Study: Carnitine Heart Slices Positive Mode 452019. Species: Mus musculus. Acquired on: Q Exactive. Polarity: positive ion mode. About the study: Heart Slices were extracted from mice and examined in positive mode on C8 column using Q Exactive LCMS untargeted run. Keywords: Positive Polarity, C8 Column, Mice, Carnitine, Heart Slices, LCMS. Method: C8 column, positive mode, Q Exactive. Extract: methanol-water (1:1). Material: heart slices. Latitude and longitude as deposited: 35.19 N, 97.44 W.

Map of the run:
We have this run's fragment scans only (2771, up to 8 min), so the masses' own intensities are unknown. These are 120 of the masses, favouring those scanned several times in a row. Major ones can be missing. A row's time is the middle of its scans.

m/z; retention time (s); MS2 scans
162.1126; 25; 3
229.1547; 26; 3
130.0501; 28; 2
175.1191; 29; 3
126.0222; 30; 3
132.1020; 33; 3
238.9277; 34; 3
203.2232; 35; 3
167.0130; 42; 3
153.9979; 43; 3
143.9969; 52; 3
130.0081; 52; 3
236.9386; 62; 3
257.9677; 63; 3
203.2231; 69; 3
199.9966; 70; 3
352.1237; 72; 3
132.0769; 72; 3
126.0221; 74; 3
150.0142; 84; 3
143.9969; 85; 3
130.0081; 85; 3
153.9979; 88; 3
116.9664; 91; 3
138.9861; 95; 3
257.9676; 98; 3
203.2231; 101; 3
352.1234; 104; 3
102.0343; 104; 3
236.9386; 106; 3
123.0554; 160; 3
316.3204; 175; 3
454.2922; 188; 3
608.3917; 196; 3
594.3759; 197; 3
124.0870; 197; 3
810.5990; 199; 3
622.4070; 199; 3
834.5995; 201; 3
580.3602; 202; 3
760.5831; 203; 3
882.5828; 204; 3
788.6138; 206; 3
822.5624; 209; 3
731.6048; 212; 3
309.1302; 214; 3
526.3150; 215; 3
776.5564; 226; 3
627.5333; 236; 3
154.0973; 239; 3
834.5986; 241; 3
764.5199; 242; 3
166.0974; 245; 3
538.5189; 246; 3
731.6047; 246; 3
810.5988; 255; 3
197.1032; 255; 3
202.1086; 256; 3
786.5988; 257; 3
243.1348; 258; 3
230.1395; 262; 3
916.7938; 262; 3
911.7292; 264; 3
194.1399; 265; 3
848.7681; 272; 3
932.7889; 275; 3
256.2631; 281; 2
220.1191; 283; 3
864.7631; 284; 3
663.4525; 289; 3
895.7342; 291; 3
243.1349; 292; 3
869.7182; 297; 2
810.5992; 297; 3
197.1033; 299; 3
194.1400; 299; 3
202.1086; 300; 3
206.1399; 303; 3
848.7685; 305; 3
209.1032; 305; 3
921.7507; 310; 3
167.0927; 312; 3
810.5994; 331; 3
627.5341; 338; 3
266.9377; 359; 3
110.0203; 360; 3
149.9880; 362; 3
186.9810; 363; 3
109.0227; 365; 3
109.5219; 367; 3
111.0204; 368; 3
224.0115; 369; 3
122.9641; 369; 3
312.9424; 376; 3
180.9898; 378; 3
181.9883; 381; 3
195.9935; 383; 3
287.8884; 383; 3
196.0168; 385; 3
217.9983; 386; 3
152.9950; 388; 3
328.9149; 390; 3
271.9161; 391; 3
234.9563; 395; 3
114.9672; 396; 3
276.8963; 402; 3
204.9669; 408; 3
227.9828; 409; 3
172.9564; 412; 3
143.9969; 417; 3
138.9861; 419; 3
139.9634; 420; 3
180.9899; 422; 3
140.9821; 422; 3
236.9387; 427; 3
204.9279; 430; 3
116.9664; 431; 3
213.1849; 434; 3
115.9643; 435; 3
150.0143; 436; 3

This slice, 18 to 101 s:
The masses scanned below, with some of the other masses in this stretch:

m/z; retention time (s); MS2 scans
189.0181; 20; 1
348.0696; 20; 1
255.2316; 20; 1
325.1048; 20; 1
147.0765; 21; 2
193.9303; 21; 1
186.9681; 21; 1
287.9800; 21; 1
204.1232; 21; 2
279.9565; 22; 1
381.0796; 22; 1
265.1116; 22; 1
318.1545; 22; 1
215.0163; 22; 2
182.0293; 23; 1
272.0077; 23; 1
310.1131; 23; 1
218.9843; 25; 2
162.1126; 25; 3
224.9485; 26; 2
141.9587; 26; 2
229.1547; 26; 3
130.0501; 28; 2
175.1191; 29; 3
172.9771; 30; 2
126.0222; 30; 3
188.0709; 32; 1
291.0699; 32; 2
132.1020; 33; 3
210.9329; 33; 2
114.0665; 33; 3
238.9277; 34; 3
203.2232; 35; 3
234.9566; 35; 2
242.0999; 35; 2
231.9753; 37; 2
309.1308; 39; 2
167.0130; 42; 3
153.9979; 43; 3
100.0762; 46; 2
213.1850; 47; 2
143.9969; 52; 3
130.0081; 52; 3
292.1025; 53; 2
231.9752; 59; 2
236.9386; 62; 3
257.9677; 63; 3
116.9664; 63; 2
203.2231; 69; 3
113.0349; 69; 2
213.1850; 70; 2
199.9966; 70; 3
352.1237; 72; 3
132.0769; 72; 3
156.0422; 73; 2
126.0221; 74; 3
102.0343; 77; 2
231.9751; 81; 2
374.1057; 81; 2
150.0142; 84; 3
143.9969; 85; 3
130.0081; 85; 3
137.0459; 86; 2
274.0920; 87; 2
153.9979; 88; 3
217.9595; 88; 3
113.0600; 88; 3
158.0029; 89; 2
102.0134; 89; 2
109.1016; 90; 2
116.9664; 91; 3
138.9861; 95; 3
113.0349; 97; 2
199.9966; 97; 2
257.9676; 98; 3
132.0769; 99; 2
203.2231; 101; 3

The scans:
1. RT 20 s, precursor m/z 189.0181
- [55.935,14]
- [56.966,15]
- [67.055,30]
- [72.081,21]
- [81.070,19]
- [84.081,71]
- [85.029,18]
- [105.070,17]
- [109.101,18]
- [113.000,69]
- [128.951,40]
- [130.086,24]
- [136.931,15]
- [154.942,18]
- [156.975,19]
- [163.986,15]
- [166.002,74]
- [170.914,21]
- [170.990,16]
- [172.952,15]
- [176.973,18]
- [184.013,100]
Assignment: Low-mass fragments fit 85.029 C4H5O2+.

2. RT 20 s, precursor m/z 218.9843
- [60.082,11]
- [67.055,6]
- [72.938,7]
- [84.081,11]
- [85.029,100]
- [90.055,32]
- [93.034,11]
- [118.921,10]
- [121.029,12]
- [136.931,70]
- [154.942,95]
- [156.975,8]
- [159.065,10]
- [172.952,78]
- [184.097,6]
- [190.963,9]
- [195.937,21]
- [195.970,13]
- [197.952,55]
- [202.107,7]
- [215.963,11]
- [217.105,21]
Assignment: Reads as inorganic or metal-containing ion. Confidence 0.80.

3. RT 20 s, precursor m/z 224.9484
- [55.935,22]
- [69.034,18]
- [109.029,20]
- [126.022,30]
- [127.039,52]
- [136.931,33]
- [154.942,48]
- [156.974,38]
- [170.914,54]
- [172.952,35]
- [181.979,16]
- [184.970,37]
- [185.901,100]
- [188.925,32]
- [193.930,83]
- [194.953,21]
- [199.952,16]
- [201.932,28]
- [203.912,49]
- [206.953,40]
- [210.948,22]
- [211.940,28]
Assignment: Reads as inorganic or metal-containing ion. Confidence 0.80.

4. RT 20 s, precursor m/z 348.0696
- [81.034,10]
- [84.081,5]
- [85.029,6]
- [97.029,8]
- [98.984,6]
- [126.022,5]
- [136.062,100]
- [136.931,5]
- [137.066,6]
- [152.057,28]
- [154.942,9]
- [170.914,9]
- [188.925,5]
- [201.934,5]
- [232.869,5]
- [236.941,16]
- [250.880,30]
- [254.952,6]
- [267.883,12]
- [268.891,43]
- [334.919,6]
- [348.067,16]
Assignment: C10H15N5O7P+; most likely C10H14N5O7P as [M+H]+. No structure assigned. This scan alone may not settle the call. Confidence 0.93.
Peak formulas, by exact mass: 81.034: C5H5O+; 84.081: C5H10N+; 85.029: C4H5O2+; 97.029: C5H5O2+; 98.984: H4O4P+; 136.062: C5H6N5+
Candidates for C10H14N5O7P [M+H]+, with the chance of each: 2'-Adenylic acid, Nc1ncnc2c1ncn2C1OC(CO)C(O)C1OP(=O)(O)O (0.42); 3'-AMP, Nc1ncnc2c1ncn2C1OC(CO)C(OP(=O)(O)O)C1O (0.17); adenosine 5'-monophosphate, Nc1ncnc2c1ncn2C1OC(COP(=O)(O)O)C(O)C1O (0.03); something else (0.38)

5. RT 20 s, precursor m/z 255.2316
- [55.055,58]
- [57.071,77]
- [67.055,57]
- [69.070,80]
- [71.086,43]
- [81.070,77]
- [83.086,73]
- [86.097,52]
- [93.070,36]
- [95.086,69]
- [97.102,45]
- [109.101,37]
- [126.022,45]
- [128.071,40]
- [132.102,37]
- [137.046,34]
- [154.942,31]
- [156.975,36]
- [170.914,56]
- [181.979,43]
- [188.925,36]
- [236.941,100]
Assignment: Low-mass fragments fit 109.101 C8H13+, 97.102 C7H13+, 95.086 C7H11+, 83.086 C6H11+, 81.070 C6H9+, 71.086 C5H11+, 69.070 C5H9+, 67.055 C5H7+, 57.071 C4H9+, 55.055 C4H7+.

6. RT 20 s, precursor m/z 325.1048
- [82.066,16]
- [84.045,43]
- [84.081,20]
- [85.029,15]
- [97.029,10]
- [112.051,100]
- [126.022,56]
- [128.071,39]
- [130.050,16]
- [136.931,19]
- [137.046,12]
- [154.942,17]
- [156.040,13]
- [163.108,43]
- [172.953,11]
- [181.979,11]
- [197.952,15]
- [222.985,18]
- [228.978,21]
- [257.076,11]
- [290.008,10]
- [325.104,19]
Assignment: Low-mass fragments fit 163.108 C6H15N2O3+, 137.046 C5H5N4O+, 130.050 C5H8NO3+, 112.051 C4H6N3O+, 97.029 C5H5O2+, 85.029 C4H5O2+, 84.081 C5H10N+, 84.045 C4H6NO+, 82.066 C5H8N+. Possible markers: 84.081 (lysine or pipecolate immonium), 84.045 (glutamate or glutamine fragment).

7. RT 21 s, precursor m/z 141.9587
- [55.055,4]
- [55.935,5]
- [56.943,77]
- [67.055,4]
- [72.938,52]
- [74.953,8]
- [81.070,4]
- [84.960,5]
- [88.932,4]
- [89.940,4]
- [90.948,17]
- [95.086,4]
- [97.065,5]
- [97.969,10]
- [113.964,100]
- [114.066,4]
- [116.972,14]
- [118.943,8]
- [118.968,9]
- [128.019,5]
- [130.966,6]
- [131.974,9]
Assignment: Reads as inorganic or metal-containing ion. Confidence 0.80.

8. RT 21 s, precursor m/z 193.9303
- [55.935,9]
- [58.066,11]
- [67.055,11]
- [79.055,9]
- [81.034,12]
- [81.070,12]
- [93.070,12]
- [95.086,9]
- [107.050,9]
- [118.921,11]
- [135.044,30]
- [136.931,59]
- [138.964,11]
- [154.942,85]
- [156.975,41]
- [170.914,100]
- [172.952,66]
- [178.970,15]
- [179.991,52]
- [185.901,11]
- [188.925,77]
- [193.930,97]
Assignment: Likely iron adduct ion: FeC3H5NO3Cl+. This scan alone may not settle the call. Confidence 0.80.

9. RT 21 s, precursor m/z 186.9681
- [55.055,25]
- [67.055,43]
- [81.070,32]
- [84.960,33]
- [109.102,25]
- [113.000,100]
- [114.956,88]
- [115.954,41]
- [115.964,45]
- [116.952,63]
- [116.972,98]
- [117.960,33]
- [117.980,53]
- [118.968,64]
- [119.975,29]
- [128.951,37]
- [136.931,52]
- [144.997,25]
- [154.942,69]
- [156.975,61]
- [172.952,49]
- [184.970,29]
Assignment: Reads as inorganic or metal-containing ion. Confidence 0.80.

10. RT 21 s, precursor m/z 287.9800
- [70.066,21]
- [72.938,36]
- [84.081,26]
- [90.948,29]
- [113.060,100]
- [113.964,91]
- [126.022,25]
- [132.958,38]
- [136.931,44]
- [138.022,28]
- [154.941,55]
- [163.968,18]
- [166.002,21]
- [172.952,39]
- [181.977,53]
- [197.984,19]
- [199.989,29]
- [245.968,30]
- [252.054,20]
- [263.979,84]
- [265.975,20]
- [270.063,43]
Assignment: Reads as inorganic or metal-containing ion. Confidence 0.80.

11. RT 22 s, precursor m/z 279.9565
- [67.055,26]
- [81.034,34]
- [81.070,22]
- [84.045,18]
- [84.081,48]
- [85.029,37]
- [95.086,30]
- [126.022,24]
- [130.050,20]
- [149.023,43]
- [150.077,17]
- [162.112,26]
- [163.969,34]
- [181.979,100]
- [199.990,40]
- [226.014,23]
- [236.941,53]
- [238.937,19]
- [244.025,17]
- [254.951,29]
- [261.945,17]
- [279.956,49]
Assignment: Mass differences fit HPO3 to 199.990, H3PO4 to 181.979. Low-mass fragments fit 67.055 C5H7+.

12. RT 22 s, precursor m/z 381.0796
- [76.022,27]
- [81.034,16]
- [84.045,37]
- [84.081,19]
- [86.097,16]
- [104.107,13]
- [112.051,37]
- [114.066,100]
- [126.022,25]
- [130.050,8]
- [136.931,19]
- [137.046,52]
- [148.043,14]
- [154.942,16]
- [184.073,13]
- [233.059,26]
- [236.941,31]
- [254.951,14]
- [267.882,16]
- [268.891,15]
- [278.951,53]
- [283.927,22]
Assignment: Reads as inorganic or metal-containing ion. This scan alone may not settle the call. Confidence 0.78.

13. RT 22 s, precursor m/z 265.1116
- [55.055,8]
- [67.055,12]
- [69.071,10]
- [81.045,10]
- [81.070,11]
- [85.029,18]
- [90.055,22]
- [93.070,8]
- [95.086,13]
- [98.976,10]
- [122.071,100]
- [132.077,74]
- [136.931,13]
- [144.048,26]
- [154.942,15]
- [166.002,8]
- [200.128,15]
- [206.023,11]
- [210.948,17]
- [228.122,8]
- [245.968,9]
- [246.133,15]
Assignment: Ion formula C12H17N4OS+; adduct and structure open.

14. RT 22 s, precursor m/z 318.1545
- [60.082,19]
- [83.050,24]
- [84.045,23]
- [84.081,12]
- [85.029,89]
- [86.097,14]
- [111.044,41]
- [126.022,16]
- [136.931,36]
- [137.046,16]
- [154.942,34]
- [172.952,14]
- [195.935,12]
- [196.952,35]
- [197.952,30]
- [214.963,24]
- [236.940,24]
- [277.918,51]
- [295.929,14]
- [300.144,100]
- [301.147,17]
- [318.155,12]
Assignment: Ion formula probably C14H24NO7+. Confidence 0.69.
Peak formulas, by exact mass: 60.082: C3H10N+; 83.050: C5H7O+; 84.045: C4H6NO+; 84.081: C5H10N+; 85.029: C4H5O2+; 86.097: C5H12N+; 111.044: C6H7O2+; 137.046: C4H9O5+; 300.144: C14H22NO6+; 318.155: C14H24NO7+ (precursor)

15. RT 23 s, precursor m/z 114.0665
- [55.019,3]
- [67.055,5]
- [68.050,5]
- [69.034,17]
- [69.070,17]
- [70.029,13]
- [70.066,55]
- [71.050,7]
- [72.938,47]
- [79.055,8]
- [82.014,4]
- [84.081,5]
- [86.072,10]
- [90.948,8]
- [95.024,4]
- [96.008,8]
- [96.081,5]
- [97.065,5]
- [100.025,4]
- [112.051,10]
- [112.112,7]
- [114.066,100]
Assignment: Ion formula probably C4H8N3O+. This scan alone may not settle the call.

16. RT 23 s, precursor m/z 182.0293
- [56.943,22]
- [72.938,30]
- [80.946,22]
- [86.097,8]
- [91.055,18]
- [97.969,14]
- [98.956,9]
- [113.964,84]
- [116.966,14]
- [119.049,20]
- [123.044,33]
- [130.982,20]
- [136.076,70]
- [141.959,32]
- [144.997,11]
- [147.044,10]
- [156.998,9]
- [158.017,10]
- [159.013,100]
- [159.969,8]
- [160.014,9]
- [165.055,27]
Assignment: Reads as inorganic or metal-containing ion. This scan alone may not settle the call. Confidence 0.78.

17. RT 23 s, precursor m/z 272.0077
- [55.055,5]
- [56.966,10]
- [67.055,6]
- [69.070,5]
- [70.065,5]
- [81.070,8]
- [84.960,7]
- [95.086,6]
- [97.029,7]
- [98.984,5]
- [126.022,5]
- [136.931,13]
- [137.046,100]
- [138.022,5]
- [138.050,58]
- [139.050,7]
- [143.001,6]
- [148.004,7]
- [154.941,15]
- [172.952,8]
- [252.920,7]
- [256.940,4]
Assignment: Low-mass fragments fit 97.029 C5H5O2+, 70.065 C4H8N+, 69.070 C5H9+, 67.055 C5H7+.

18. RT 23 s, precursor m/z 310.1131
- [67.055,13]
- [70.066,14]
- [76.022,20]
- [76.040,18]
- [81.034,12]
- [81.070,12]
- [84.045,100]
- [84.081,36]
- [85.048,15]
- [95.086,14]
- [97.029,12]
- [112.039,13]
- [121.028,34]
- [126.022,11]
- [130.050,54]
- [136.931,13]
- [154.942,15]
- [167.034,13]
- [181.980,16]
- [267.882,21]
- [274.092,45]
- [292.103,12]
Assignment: [M+H]+ of C11H19NO9; a weak lead is N-acetylneuraminate, CC(=O)NC1C(O)CC(O)(C(=O)O)OC1C(O)C(O)CO or something close to it. Confidence 0.59.
Peak formulas, by exact mass: 67.055: C5H7+; 70.066: C4H8N+; 76.040: C2H6NO2+; 81.034: C5H5O+; 81.070: C6H9+; 84.045: C4H6NO+; 84.081: C5H10N+; 95.086: C7H11+; 97.029: C5H5O2+; 112.039: C5H6NO2+; 121.028: C7H5O2+; 130.050: C5H8NO3+; 167.034: C8H7O4+; 292.103: C11H18NO8+
Candidates for C11H19NO9 [M+H]+, with the chance of each: N-acetylneuraminate, CC(=O)NC1C(O)CC(O)(C(=O)O)OC1C(O)C(O)CO (0.35); Aceneuramic acid, CC(=O)NC(C(O)CC(=O)C(=O)O)C(O)C(O)C(O)CO (0.18); CC(=O)NC(C(O)C(O)CO)C1OC(O)(C(=O)O)CC1O (0.05); something else (0.42)

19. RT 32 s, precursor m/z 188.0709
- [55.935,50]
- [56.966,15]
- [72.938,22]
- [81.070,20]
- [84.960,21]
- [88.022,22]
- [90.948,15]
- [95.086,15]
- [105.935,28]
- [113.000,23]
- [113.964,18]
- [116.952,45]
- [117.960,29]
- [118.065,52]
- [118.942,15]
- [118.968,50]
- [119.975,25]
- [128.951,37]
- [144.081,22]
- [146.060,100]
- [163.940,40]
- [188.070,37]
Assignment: Ion formula probably C11H10NO2+. Much of the strong signal is not assigned to this ion.

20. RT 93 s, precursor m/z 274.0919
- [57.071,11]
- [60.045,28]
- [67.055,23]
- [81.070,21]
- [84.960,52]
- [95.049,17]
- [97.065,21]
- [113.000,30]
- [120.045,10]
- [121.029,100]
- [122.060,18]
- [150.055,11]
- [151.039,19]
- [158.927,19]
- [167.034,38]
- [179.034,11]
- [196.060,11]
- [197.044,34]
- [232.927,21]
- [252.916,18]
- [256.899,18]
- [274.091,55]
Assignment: [M+H-H2O]+ of C11H17NO8; a weak lead is 5-N-Acetyl-2-deoxy-2,3-didehydro-neuraminic acid, CC(=O)NC1C(O)C=C(C(=O)O)OC1C(O)C(O)CO or something close to it. Confidence 0.51.
Peak formulas, by exact mass: 57.071: C4H9+; 60.045: C2H6NO+; 67.055: C5H7+; 81.070: C6H9+; 95.049: C6H7O+; 97.065: C6H9O+; 120.045: C7H6NO+; 121.029: C7H5O2+; 122.060: C7H8NO+; 150.055: C8H8NO2+; 151.039: C8H7O3+; 167.034: C8H7O4+; 179.034: C9H7O4+; 196.060: C9H10NO4+; 274.091: C11H16NO7+ (precursor)
Candidates, with the chance of each: 5-N-Acetyl-2-deoxy-2,3-didehydro-neuraminic acid, CC(=O)NC1C(O)C=C(C(=O)O)OC1C(O)C(O)CO as [M+H-H2O]+ (0.41); N-acetylneuraminate, CC(=O)NC1C(O)CC(O)(C(=O)O)OC1C(O)C(O)CO as [M+H-2H2O]+ (0.24); CC(=O)NC1C2CC(O)(OC1C(O)C(O)CO)C(=O)O2 as [M+H-H2O]+ (0.07); something else (0.28)

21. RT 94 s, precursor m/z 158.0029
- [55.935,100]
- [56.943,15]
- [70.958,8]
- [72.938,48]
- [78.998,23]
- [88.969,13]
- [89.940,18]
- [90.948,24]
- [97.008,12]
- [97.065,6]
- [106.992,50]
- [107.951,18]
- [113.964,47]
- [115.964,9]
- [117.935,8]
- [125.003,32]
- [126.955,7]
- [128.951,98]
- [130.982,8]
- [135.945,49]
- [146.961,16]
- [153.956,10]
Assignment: Reads as inorganic or metal-containing ion. Confidence 0.80.

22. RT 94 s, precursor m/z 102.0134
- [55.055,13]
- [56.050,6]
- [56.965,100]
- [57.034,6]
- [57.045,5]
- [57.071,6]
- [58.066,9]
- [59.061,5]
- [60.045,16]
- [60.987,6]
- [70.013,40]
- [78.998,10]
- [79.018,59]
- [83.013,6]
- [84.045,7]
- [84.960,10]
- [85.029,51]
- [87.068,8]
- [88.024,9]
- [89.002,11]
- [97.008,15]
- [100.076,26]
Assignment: Low-mass fragments fit 57.034 C3H5O+.

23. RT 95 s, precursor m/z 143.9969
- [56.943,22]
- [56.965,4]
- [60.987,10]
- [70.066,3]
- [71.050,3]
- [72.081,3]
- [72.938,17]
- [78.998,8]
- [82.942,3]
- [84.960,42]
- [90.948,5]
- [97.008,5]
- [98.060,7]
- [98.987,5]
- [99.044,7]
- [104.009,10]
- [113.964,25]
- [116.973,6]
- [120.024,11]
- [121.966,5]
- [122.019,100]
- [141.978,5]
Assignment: Reads as inorganic or metal-containing ion. This scan alone may not settle the call. Confidence 0.78.

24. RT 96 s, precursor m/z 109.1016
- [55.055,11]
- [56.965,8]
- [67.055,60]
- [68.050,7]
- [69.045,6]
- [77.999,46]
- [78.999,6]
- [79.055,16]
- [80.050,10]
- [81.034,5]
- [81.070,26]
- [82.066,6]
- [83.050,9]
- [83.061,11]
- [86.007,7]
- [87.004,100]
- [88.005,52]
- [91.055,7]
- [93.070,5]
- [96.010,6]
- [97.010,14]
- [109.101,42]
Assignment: Ion formula probably C8H13+. This scan alone may not settle the call. Much of the strong signal is not assigned to this ion.

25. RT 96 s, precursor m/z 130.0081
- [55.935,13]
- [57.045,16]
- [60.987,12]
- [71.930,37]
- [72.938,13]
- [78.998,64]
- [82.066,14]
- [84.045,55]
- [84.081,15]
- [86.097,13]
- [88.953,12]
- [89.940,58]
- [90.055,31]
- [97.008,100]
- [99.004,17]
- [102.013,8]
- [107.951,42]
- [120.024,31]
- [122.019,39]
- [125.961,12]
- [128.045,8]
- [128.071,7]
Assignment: Unassigned.

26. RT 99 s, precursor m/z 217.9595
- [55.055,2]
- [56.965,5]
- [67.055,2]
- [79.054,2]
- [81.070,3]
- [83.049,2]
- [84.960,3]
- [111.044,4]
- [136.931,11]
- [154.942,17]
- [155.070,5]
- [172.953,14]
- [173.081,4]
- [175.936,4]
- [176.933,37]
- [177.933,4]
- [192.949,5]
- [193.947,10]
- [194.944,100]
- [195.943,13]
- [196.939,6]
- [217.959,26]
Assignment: Reads as inorganic or metal-containing ion. Confidence 0.80.

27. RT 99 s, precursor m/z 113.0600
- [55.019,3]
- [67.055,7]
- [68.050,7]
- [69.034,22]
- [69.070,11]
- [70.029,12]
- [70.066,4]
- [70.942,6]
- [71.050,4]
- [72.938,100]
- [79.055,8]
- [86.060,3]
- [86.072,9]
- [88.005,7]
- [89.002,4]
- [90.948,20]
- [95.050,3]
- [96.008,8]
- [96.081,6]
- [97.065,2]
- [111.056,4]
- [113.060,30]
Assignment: Ion formula C6H9O2+; adduct and structure open. Possibly formed in the source. Much of the strong signal is not assigned to this ion.

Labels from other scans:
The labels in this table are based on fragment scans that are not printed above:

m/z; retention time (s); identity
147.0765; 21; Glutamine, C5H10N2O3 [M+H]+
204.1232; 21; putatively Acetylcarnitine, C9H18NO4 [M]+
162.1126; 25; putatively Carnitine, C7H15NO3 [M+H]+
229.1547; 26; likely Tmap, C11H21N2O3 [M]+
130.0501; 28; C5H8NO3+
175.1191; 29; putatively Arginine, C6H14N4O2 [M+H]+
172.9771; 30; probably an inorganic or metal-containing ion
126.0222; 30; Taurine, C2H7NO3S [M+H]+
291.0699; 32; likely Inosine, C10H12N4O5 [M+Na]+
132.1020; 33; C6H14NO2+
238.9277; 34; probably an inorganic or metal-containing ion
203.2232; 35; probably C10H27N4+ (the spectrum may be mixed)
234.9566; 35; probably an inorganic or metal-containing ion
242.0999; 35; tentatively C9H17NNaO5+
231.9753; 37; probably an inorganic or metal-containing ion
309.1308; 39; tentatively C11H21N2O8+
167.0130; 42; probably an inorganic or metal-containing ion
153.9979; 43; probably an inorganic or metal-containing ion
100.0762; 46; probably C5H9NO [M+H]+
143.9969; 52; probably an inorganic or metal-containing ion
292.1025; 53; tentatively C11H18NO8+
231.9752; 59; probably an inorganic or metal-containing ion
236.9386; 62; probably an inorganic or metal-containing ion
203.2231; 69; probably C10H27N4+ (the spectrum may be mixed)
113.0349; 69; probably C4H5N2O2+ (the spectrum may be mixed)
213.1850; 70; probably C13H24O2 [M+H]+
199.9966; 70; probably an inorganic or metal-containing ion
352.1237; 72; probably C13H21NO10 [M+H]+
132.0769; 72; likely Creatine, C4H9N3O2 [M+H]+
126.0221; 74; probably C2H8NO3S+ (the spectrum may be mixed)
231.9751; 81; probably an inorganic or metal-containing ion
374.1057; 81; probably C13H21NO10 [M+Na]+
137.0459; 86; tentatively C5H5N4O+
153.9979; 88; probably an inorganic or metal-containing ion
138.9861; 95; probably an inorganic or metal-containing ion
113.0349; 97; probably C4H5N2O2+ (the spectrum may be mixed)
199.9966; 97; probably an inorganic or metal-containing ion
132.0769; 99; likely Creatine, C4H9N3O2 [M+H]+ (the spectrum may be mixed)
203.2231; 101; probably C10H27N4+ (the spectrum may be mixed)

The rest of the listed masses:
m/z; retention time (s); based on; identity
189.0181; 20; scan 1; unlabelled
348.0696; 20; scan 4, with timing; probably C10H14N5O7P [M+H]+, though it may just be [M+K]+ of the molecule that gives 310.1131 (tentatively N-acetylneuraminate or an isomer)
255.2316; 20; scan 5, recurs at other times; unlabelled (perhaps background, or a peak's tail)
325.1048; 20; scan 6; unlabelled
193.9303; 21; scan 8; probably an iron adduct ion
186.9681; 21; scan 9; probably an inorganic or metal-containing ion
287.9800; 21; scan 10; probably an inorganic or metal-containing ion
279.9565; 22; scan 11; unlabelled
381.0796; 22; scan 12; probably an inorganic or metal-containing ion
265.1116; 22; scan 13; probably C12H17N4OS+
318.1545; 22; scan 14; tentatively C14H24NO7+
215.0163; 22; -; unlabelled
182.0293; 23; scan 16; probably an inorganic or metal-containing ion
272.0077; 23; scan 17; unlabelled
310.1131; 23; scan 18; tentatively N-acetylneuraminate or an isomer, C11H19NO9 [M+H]+
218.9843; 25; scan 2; probably an inorganic or metal-containing ion
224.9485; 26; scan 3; probably an inorganic or metal-containing ion
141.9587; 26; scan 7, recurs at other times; probably an inorganic or metal-containing ion (perhaps background, or a peak's tail)
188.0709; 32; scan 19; tentatively C11H10NO2+ (the spectrum may be mixed)
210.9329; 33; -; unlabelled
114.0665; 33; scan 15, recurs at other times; tentatively C4H8N3O+ (perhaps background, or a peak's tail)
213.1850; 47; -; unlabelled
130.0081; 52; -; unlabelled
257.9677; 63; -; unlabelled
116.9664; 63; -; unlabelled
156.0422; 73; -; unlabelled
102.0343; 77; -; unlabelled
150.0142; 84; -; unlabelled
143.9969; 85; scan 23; probably an inorganic or metal-containing ion
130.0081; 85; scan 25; unlabelled
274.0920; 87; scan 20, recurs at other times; tentatively 5-N-Acetyl-2-deoxy-2,3-didehydro-neuraminic acid or an isomer, C11H17NO8 [M+H-H2O]+ (perhaps background, or a peak's tail)
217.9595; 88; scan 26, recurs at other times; probably an inorganic or metal-containing ion (perhaps background, or a peak's tail)
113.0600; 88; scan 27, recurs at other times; probably C6H9O2+ (the spectrum may be mixed) (perhaps background, or a peak's tail)
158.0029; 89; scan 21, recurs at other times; probably an inorganic or metal-containing ion (perhaps background, or a peak's tail)
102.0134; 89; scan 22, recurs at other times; unlabelled (perhaps background, or a peak's tail)
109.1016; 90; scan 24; tentatively C8H13+ (the spectrum may be mixed)
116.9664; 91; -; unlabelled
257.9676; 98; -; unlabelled